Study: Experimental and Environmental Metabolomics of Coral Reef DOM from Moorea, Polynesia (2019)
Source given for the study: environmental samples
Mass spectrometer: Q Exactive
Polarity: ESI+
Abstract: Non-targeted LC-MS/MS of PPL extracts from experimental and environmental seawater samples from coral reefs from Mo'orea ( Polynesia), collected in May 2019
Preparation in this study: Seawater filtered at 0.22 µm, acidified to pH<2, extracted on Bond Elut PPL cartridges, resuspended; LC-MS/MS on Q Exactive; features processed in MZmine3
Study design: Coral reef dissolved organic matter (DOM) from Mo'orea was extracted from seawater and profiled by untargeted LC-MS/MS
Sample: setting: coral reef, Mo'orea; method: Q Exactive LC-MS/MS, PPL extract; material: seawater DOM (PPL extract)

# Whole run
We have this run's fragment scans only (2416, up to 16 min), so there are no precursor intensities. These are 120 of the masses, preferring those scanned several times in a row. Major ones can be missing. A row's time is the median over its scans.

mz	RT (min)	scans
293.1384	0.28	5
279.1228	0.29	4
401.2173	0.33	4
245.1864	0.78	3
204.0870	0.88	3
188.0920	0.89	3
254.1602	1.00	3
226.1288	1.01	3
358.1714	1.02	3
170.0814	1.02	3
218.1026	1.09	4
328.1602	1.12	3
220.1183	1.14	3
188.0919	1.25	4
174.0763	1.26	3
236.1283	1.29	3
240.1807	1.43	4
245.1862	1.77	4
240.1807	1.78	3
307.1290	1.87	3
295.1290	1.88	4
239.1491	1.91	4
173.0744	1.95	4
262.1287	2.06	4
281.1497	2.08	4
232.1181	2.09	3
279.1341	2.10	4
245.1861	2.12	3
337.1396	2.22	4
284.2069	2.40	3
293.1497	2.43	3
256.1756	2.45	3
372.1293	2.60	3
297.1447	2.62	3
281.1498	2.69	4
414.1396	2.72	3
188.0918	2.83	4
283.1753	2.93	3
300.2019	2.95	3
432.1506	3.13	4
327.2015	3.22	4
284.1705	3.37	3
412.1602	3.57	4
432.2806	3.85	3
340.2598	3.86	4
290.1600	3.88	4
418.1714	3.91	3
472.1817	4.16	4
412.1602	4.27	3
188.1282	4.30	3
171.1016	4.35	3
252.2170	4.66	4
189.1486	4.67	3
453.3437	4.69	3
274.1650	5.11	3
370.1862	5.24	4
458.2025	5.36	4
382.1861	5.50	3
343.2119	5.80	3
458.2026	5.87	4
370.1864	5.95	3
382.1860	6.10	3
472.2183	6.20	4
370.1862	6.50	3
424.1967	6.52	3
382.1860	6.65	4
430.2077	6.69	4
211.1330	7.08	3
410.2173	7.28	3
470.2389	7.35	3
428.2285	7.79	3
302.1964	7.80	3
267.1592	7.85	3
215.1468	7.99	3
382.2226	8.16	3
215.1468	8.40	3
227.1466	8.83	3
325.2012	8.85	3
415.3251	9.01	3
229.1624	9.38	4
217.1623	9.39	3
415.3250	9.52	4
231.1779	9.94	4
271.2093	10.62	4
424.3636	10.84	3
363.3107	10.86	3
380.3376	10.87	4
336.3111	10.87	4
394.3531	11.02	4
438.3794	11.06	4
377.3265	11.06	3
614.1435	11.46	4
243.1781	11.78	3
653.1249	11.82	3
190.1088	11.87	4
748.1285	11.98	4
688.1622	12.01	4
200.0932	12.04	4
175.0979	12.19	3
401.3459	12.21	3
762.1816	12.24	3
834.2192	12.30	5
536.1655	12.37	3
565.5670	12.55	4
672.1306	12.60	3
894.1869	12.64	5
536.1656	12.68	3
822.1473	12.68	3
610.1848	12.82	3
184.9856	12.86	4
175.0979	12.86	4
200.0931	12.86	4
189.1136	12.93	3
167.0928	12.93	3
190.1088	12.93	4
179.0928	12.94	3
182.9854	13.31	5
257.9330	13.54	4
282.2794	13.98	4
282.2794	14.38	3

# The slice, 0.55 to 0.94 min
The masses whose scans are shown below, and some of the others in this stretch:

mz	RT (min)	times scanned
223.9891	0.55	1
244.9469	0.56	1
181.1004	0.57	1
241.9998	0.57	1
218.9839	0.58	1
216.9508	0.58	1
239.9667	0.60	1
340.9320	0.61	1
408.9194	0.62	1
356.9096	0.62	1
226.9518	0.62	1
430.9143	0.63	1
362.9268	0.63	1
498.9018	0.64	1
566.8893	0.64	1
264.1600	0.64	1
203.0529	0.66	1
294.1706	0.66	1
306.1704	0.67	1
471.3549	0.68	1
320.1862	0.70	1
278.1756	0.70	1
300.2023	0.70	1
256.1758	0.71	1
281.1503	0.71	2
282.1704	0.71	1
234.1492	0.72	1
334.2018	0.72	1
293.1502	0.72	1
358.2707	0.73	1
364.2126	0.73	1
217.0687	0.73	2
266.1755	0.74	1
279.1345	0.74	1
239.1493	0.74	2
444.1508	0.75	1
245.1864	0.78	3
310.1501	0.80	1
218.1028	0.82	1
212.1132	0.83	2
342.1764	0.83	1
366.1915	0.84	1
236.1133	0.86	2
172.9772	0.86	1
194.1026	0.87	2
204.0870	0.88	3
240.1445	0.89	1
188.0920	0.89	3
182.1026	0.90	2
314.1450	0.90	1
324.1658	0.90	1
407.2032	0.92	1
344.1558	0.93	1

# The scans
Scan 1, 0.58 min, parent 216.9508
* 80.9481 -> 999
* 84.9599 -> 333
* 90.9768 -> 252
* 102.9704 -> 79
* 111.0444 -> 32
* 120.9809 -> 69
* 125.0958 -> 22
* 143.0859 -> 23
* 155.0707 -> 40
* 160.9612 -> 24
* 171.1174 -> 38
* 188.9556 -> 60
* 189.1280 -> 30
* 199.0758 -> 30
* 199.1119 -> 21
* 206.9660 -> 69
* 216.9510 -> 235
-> Reads as inorganic or metal-containing ion. Estimated probability 0.80.

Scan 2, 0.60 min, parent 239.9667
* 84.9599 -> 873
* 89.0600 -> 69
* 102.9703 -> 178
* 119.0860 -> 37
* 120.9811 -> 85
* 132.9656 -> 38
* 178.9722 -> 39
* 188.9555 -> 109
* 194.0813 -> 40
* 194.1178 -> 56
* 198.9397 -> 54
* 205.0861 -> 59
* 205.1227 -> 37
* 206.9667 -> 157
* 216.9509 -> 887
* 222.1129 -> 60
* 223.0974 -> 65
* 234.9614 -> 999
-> Reads as inorganic or metal-containing ion. Estimated probability 0.80.

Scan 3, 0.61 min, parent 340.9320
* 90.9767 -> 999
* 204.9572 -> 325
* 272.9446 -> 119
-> Reads as inorganic or metal-containing ion. Estimated probability 0.80.

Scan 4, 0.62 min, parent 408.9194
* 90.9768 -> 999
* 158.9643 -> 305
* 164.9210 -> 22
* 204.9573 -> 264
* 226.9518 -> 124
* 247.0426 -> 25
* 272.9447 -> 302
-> Reads as inorganic or metal-containing ion. Estimated probability 0.80.

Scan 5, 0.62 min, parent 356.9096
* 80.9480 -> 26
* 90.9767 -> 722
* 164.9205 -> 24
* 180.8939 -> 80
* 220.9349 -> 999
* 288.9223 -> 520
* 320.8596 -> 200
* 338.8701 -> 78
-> Reads as inorganic or metal-containing ion. Estimated probability 0.80.

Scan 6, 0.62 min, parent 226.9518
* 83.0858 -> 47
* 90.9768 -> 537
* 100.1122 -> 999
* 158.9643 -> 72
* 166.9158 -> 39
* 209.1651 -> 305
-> Reads as salt cluster ion. A better scan would help confirm this. Estimated probability 0.95.

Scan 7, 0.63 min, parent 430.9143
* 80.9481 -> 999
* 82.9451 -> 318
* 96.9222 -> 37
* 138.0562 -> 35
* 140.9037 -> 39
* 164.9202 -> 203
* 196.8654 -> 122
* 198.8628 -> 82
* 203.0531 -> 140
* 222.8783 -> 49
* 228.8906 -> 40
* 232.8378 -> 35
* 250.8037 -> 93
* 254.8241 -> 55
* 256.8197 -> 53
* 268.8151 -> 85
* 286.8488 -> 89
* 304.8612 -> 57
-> Reads as salt cluster ion. Estimated probability 0.80.

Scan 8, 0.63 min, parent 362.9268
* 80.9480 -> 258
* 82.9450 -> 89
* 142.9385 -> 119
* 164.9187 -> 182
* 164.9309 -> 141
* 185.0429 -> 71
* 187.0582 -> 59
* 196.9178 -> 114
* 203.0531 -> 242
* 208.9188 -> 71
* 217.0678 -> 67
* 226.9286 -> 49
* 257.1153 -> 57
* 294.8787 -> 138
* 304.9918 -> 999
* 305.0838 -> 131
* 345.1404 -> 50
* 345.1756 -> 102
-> Reads as salt cluster ion. Estimated probability 0.80.

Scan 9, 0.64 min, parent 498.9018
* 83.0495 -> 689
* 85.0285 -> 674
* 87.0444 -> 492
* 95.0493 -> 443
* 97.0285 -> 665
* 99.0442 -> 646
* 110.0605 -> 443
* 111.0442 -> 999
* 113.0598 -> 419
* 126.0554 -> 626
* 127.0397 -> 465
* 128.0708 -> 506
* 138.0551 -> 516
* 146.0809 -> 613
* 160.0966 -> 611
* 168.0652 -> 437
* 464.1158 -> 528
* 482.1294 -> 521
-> Reads as salt cluster ion. A better scan would help confirm this. Estimated probability 0.78.

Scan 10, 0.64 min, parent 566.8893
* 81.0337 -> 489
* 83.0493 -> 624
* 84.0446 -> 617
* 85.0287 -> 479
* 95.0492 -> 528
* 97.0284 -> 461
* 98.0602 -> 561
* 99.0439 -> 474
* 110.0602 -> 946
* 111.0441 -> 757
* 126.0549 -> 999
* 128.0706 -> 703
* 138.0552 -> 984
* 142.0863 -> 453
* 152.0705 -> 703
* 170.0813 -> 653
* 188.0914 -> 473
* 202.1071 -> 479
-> Reads as salt cluster ion. A better scan would help confirm this. Estimated probability 0.77.

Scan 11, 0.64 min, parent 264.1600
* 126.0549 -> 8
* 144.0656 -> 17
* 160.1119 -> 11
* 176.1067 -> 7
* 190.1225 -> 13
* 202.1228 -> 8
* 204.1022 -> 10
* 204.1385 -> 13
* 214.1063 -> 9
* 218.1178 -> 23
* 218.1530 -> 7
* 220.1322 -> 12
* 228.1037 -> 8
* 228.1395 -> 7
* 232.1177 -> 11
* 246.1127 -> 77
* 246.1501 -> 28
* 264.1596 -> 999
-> Ion formula C15H22NO3+; adduct and structure open. Estimated probability 0.95.
Peak formulas, by exact mass:
- 264.1596 = C15H22NO3+ (precursor)
- 246.1501 = C15H20NO2+ (H2O lost)
- 228.1395 = C15H18NO+ (2 H2O lost)
- 218.1178 = C13H16NO2+ (C2H6O lost)
- 204.1385 = C13H18NO+ (C2H4O2 lost)
- 204.1022 = C12H14NO2+ (C3H8O lost)
- 202.1228 = C13H16NO+ (C2H6O2 lost)
- 190.1225 = C12H16NO+ (C3H6O2 lost)
- 176.1067 = C11H14NO+ (C4H8O2 lost)
- 160.1119 = C11H14N+
- 144.0656 = C6H10NO3+
- 126.0549 = C6H8NO2+

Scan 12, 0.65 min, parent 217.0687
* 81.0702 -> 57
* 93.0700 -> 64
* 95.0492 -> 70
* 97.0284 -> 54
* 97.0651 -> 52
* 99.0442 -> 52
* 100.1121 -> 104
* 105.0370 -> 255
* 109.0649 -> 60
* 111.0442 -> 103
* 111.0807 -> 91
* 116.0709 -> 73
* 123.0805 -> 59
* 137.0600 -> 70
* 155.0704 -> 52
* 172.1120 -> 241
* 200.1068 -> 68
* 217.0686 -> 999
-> By mass alone: 109.0649 C7H9O+, 97.0284 C5H5O2+, 95.0492 C6H7O+, 93.0700 C7H9+. No confident formula. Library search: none.

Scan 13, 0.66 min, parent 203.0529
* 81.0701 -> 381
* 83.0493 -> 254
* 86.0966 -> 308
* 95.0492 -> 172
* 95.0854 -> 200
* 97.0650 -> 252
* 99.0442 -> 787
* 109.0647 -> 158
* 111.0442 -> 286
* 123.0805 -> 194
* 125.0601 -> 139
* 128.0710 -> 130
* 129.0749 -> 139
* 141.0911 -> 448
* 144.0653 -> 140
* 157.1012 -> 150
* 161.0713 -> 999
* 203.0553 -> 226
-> No confident formula. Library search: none.

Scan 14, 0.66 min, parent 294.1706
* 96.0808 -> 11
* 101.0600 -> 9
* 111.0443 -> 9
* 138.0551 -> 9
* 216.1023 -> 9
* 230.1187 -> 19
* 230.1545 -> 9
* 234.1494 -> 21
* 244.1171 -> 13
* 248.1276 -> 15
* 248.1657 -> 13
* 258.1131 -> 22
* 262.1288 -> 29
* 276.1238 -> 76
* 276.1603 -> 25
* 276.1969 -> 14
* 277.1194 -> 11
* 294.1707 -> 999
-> Ion formula C16H24NO4+; adduct and structure open. A better scan would help confirm this. Estimated probability 0.97.
Peak formulas, by exact mass:
- 294.1707 = C16H24NO4+ (precursor)
- 276.1603 = C16H22NO3+ (H2O lost)
- 248.1657 = C15H22NO2+ (CH2O2 lost)
- 248.1276 = C14H18NO3+ (C2H6O lost)
- 234.1494 = C14H20NO2+ (C2H4O2 lost)
- 230.1545 = C15H20NO+ (CH2O2 + H2O lost)
- 230.1187 = C14H16NO2+
- 216.1023 = C13H14NO2+
- 138.0551 = C7H8NO2+
- 111.0443 = C6H7O2+
- 101.0600 = C5H9O2+
- 96.0808 = C6H10N+

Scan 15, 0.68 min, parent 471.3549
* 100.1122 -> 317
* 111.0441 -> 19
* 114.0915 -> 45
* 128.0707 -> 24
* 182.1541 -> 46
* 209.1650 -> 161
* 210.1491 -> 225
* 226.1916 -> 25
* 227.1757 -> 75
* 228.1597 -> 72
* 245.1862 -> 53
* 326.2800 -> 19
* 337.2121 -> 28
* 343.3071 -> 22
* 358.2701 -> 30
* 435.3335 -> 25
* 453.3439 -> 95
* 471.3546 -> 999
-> [M+H]+ of C24H46N4O5; a weak lead is NCCCCCCNC(=O)CCCCC(=O)NCCCCCCNC(=O)CCCCC(=O)O or something close to it. Estimated probability 0.52.
Peak formulas, by exact mass:
- 471.3546 = C24H47N4O5+ (precursor)
- 453.3439 = C24H45N4O4+ (H2O lost)
- 435.3335 = C24H43N4O3+ (2 H2O lost)
- 358.2701 = C18H36N3O4+
- 343.3071 = C18H39N4O2+
- 326.2800 = C18H36N3O2+
- 245.1862 = C12H25N2O3+
- 228.1597 = C12H22NO3+
- 227.1757 = C12H23N2O2+
- 226.1916 = C12H24N3O+
- 210.1491 = C12H20NO2+
- 209.1650 = C12H21N2O+
- 182.1541 = C11H20NO+
- 128.0707 = C6H10NO2+
- 114.0915 = C6H12NO+
- 111.0441 = C6H7O2+
- 100.1122 = C6H14N+
Possible structures for C24H46N4O5 [M+H]+ (probability):
- NCCCCCCNC(=O)CCCCC(=O)NCCCCCCNC(=O)CCCCC(=O)O 0.23
- none of these 0.77

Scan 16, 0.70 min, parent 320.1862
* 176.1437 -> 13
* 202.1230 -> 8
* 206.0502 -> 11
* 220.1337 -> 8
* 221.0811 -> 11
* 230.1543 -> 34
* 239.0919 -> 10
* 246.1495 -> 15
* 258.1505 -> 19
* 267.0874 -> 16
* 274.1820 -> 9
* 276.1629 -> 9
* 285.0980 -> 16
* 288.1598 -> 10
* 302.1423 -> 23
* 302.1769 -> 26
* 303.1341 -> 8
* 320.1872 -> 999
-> Ion formula probably C18H26NO4+.

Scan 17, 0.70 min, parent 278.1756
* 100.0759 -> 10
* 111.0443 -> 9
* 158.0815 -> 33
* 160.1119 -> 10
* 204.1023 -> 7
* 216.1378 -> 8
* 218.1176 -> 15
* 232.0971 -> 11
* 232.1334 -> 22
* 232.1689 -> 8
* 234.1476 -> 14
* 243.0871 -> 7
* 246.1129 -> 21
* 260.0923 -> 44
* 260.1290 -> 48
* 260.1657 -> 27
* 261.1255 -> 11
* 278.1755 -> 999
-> Ion formula probably C16H24NO3+. Estimated probability 0.85.
Peak formulas, by exact mass:
- 278.1755 = C16H24NO3+ (precursor)
- 260.1657 = C16H22NO2+ (H2O lost)
- 232.1334 = C14H18NO2+ (C2H6O lost)
- 218.1176 = C13H16NO2+ (C3H8O lost)
- 216.1378 = C14H18NO+ (C2H6O2 lost)
- 204.1023 = C12H14NO2+ (C4H10O lost)
- 160.1119 = C11H14N+
- 158.0815 = C7H12NO3+
- 111.0443 = C6H7O2+
- 100.0759 = C5H10NO+

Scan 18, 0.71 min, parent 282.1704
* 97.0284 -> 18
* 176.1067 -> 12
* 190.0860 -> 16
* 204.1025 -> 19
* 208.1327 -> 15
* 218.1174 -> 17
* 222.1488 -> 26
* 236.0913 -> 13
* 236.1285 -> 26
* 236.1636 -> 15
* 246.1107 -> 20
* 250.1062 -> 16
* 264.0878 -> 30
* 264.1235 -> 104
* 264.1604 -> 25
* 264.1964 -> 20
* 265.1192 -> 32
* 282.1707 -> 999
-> Ion formula C15H24NO4+; adduct and structure open. A better scan would help confirm this.

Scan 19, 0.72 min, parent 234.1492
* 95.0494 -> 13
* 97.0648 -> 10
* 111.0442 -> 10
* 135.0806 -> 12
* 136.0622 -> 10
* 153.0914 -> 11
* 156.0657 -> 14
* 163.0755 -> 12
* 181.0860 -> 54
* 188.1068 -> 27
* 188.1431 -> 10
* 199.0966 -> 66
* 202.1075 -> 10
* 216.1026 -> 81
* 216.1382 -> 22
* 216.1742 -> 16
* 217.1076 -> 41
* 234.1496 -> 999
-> Ion formula probably C14H20NO2+. A better scan would help confirm this.

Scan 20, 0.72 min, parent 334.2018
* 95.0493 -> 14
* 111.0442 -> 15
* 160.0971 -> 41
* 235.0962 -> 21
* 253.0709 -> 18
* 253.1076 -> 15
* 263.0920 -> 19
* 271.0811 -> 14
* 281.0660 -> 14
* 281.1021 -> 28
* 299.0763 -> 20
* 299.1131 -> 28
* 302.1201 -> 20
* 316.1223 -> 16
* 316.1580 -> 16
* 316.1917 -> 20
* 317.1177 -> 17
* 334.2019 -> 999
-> Ion C19H28NO4+, likely [M+H]+ of C19H27NO4; structure open. A better scan would help confirm this. Estimated probability 0.73.
Peak formulas, by exact mass:
- 334.2019 = C19H28NO4+ (precursor)
- 316.1917 = C19H26NO3+ (H2O lost)
- 235.0962 = C13H15O4+ (C6H13N lost)
- 160.0971 = C7H14NO3+
- 111.0442 = C6H7O2+
- 95.0493 = C6H7O+

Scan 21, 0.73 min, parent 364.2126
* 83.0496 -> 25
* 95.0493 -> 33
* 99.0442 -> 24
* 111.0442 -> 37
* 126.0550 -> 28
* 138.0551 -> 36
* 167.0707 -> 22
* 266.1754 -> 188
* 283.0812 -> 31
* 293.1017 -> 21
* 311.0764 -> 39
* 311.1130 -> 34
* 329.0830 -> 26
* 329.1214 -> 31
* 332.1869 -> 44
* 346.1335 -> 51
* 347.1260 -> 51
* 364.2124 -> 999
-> Mass differences fit CH4O to 332.1869. By mass alone: 167.0707 C9H11O3+, 138.0551 C7H8NO2+, 126.0550 C6H8NO2+, 111.0442 C6H7O2+, 99.0442 C5H7O2+, 95.0493 C6H7O+, 83.0496 C5H7O+. Tentative formulas, best first: C20H30NO5+ 0.18. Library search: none.

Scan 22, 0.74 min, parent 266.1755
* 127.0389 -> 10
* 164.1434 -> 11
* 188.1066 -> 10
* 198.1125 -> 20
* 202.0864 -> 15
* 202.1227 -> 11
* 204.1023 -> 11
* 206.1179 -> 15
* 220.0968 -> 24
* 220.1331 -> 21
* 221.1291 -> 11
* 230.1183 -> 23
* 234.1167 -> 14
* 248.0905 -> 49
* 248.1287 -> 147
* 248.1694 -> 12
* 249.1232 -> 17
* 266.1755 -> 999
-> Ion formula C15H24NO3+; adduct and structure open.

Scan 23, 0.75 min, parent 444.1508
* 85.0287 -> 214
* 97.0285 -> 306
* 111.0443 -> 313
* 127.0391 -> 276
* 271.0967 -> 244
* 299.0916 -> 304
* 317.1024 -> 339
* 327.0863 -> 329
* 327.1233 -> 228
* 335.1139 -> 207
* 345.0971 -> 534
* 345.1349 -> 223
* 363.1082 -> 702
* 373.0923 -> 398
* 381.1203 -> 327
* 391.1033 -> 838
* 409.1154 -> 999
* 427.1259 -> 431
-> Ion C19H26NO11+, likely [M+NH4]+ of C19H22O11; structure open. Estimated probability 0.96.
Peak formulas, by exact mass:
- 391.1033 = C19H19O9+ (2 H2O + NH3 lost)
- 373.0923 = C19H17O8+
- 363.1082 = C18H19O8+
- 345.0971 = C18H17O7+
- 335.1139 = C17H19O7+
- 327.0863 = C18H15O6+
- 317.1024 = C17H17O6+
- 299.0916 = C17H15O5+
- 271.0967 = C16H15O4+
- 127.0391 = C6H7O3+
- 111.0443 = C6H7O2+
- 97.0285 = C5H5O2+
- 85.0287 = C4H5O2+

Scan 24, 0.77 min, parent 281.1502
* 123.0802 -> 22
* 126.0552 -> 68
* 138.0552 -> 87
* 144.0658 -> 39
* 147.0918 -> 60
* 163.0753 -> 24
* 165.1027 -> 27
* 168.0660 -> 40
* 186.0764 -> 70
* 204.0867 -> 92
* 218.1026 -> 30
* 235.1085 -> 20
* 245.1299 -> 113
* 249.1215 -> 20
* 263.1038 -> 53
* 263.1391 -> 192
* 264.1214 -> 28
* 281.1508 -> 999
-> Ion formula C14H21N2O4+; adduct and structure open. A better scan would help confirm this. Estimated probability 0.93.
Peak formulas, by exact mass:
- 281.1508 = C14H21N2O4+ (precursor)
- 263.1391 = C14H19N2O3+ (H2O lost)
- 235.1085 = C12H15N2O3+ (C2H6O lost)
- 186.0764 = C8H12NO4+ (C6H9N lost)
- 168.0660 = C8H10NO3+
- 165.1027 = C9H13N2O+
- 163.0753 = C10H11O2+
- 147.0918 = C9H11N2+
- 144.0658 = C6H10NO3+
- 138.0552 = C7H8NO2+
- 126.0552 = C6H8NO2+
- 123.0802 = C8H11O+

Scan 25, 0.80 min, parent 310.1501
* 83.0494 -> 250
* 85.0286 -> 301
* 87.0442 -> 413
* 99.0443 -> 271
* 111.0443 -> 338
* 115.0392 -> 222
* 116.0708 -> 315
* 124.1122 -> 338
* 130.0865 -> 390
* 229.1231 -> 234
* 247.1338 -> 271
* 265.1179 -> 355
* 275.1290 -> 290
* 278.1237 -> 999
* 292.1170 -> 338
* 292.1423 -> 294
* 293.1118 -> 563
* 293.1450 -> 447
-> Ion C12H24NO8+, likely [M+H]+ of C12H23NO8; structure open. Estimated probability 0.89.
Peak formulas, by exact mass:
- 278.1237 = C11H20NO7+ (CH4O lost)
- 130.0865 = C6H12NO2+
- 124.1122 = C8H14N+
- 116.0708 = C5H10NO2+
- 115.0392 = C5H7O3+
- 111.0443 = C6H7O2+
- 99.0443 = C5H7O2+
- 87.0442 = C4H7O2+
- 85.0286 = C4H5O2+
- 83.0494 = C5H7O+

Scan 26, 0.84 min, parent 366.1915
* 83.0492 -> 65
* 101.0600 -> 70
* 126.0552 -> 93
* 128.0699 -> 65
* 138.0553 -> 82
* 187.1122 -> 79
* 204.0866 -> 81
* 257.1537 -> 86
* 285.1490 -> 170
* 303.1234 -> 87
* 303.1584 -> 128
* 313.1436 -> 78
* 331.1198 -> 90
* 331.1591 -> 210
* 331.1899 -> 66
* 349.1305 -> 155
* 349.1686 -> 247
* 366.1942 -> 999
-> By mass alone: 138.0553 C7H8NO2+, 126.0552 C6H8NO2+, 101.0600 C5H9O2+, 83.0492 C5H7O+. No confident formula. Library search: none.

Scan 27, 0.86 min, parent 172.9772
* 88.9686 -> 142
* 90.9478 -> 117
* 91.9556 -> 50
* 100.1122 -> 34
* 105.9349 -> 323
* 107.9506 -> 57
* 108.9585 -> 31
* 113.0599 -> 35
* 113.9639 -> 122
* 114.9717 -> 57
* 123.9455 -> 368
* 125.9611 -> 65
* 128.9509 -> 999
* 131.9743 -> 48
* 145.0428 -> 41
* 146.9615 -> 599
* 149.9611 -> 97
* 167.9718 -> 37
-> Reads as inorganic or metal-containing ion. Estimated probability 0.80.

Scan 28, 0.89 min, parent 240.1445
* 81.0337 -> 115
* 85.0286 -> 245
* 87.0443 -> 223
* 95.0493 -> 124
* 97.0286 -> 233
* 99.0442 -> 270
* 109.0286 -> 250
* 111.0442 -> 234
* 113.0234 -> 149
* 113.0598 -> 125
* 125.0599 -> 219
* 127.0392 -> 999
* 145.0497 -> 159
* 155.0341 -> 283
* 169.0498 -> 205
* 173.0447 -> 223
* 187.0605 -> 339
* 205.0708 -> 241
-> No confident formula. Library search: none.

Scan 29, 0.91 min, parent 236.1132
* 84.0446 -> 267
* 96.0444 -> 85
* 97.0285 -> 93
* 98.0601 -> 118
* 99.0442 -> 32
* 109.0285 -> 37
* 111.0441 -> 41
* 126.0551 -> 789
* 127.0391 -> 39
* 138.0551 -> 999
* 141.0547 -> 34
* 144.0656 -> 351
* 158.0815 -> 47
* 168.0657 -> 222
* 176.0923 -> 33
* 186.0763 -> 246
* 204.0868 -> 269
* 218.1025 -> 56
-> [M+H]+ of C9H17NO6; probably Methyl 2-acetamido-2-deoxy-glucopyranoside, COC1OC(CO)C(O)C(O)C1NC(C)=O or a near isomer. Estimated probability 0.78.
Peak formulas, by exact mass:
- 218.1025 = C9H16NO5+ (H2O lost)
- 204.0868 = C8H14NO5+ (CH4O lost)
- 186.0763 = C8H12NO4+
- 168.0657 = C8H10NO3+
- 158.0815 = C7H12NO3+ (C2H6O3 lost)
- 144.0656 = C6H10NO3+ (C3H8O3 lost)
- 138.0551 = C7H8NO2+
- 126.0551 = C6H8NO2+
- 111.0441 = C6H7O2+
- 98.0601 = C5H8NO+
- 97.0285 = C5H5O2+
- 96.0444 = C5H6NO+
- 84.0446 = C4H6NO+

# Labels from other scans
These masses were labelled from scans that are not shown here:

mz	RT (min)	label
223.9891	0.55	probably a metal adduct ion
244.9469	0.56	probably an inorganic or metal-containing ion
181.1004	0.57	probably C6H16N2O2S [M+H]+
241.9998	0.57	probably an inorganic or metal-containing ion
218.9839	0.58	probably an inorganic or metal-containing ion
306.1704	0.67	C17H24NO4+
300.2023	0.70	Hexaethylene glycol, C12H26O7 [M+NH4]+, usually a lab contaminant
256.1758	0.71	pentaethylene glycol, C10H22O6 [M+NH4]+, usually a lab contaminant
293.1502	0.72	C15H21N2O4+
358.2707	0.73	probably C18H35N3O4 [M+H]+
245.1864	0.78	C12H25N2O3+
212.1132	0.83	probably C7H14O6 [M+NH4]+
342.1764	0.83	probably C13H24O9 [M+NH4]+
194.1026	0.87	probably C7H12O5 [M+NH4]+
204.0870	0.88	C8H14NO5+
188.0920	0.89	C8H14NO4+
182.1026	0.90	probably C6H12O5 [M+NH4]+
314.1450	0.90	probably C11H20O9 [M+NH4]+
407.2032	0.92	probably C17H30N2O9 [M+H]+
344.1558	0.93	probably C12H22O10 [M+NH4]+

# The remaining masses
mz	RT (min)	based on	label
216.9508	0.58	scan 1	probably an inorganic or metal-containing ion
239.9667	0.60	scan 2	probably an inorganic or metal-containing ion
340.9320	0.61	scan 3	probably an inorganic or metal-containing ion
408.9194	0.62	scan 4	probably an inorganic or metal-containing ion
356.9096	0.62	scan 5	probably an inorganic or metal-containing ion
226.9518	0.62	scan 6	probably a salt cluster ion
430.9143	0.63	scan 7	probably a salt cluster ion
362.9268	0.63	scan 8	probably a salt cluster ion
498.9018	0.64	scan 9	probably a salt cluster ion
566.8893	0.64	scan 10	probably a salt cluster ion
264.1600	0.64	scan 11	C15H22NO3+
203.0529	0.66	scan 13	unknown
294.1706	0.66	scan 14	probably C16H24NO4+
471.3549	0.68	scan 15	tentatively NCCCCCCNC(=O)CCCCC(=O)NCCCCCCNC(=O)CCCCC(=O)O or an isomer, C24H46N4O5 [M+H]+, usually a lab contaminant
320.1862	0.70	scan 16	tentatively C18H26NO4+
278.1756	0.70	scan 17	tentatively C16H24NO3+
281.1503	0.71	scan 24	probably C14H21N2O4+
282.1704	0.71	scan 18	probably C15H24NO4+
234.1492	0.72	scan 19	tentatively C14H20NO2+
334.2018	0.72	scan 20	probably C19H27NO4 [M+H]+
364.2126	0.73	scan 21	unknown
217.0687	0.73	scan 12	unknown
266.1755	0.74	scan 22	probably C15H24NO3+
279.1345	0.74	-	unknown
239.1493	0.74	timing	probably [M+H]+ of the molecule that gives 256.1758 (pentaethylene glycol), usually a lab contaminant
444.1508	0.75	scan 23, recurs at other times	probably C19H22O11 [M+NH4]+ (perhaps background, or a peak's tail)
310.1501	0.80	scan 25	probably C12H23NO8 [M+H]+
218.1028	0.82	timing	probably [M+H-H2O]+ of the molecule that gives 236.1133 (likely Methyl 2-acetamido-2-deoxy-glucopyranoside or an isomer)
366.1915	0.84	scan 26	unknown
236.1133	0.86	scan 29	likely Methyl 2-acetamido-2-deoxy-glucopyranoside or an isomer, C9H17NO6 [M+H]+
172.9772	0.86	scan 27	probably an inorganic or metal-containing ion
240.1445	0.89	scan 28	unknown
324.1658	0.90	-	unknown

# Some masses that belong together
- At 0.71 min, 2 masses probably come from one molecule, pentaethylene glycol (C10H22O6), usually a lab contaminant: 256.1758 [M+NH4]+ and 239.1493 [M+H]+.
- At 0.86 min, 2 masses probably come from one molecule, likely Methyl 2-acetamido-2-deoxy-glucopyranoside or an isomer (C9H17NO6): 236.1133 [M+H]+ and 218.1028 [M+H-H2O]+.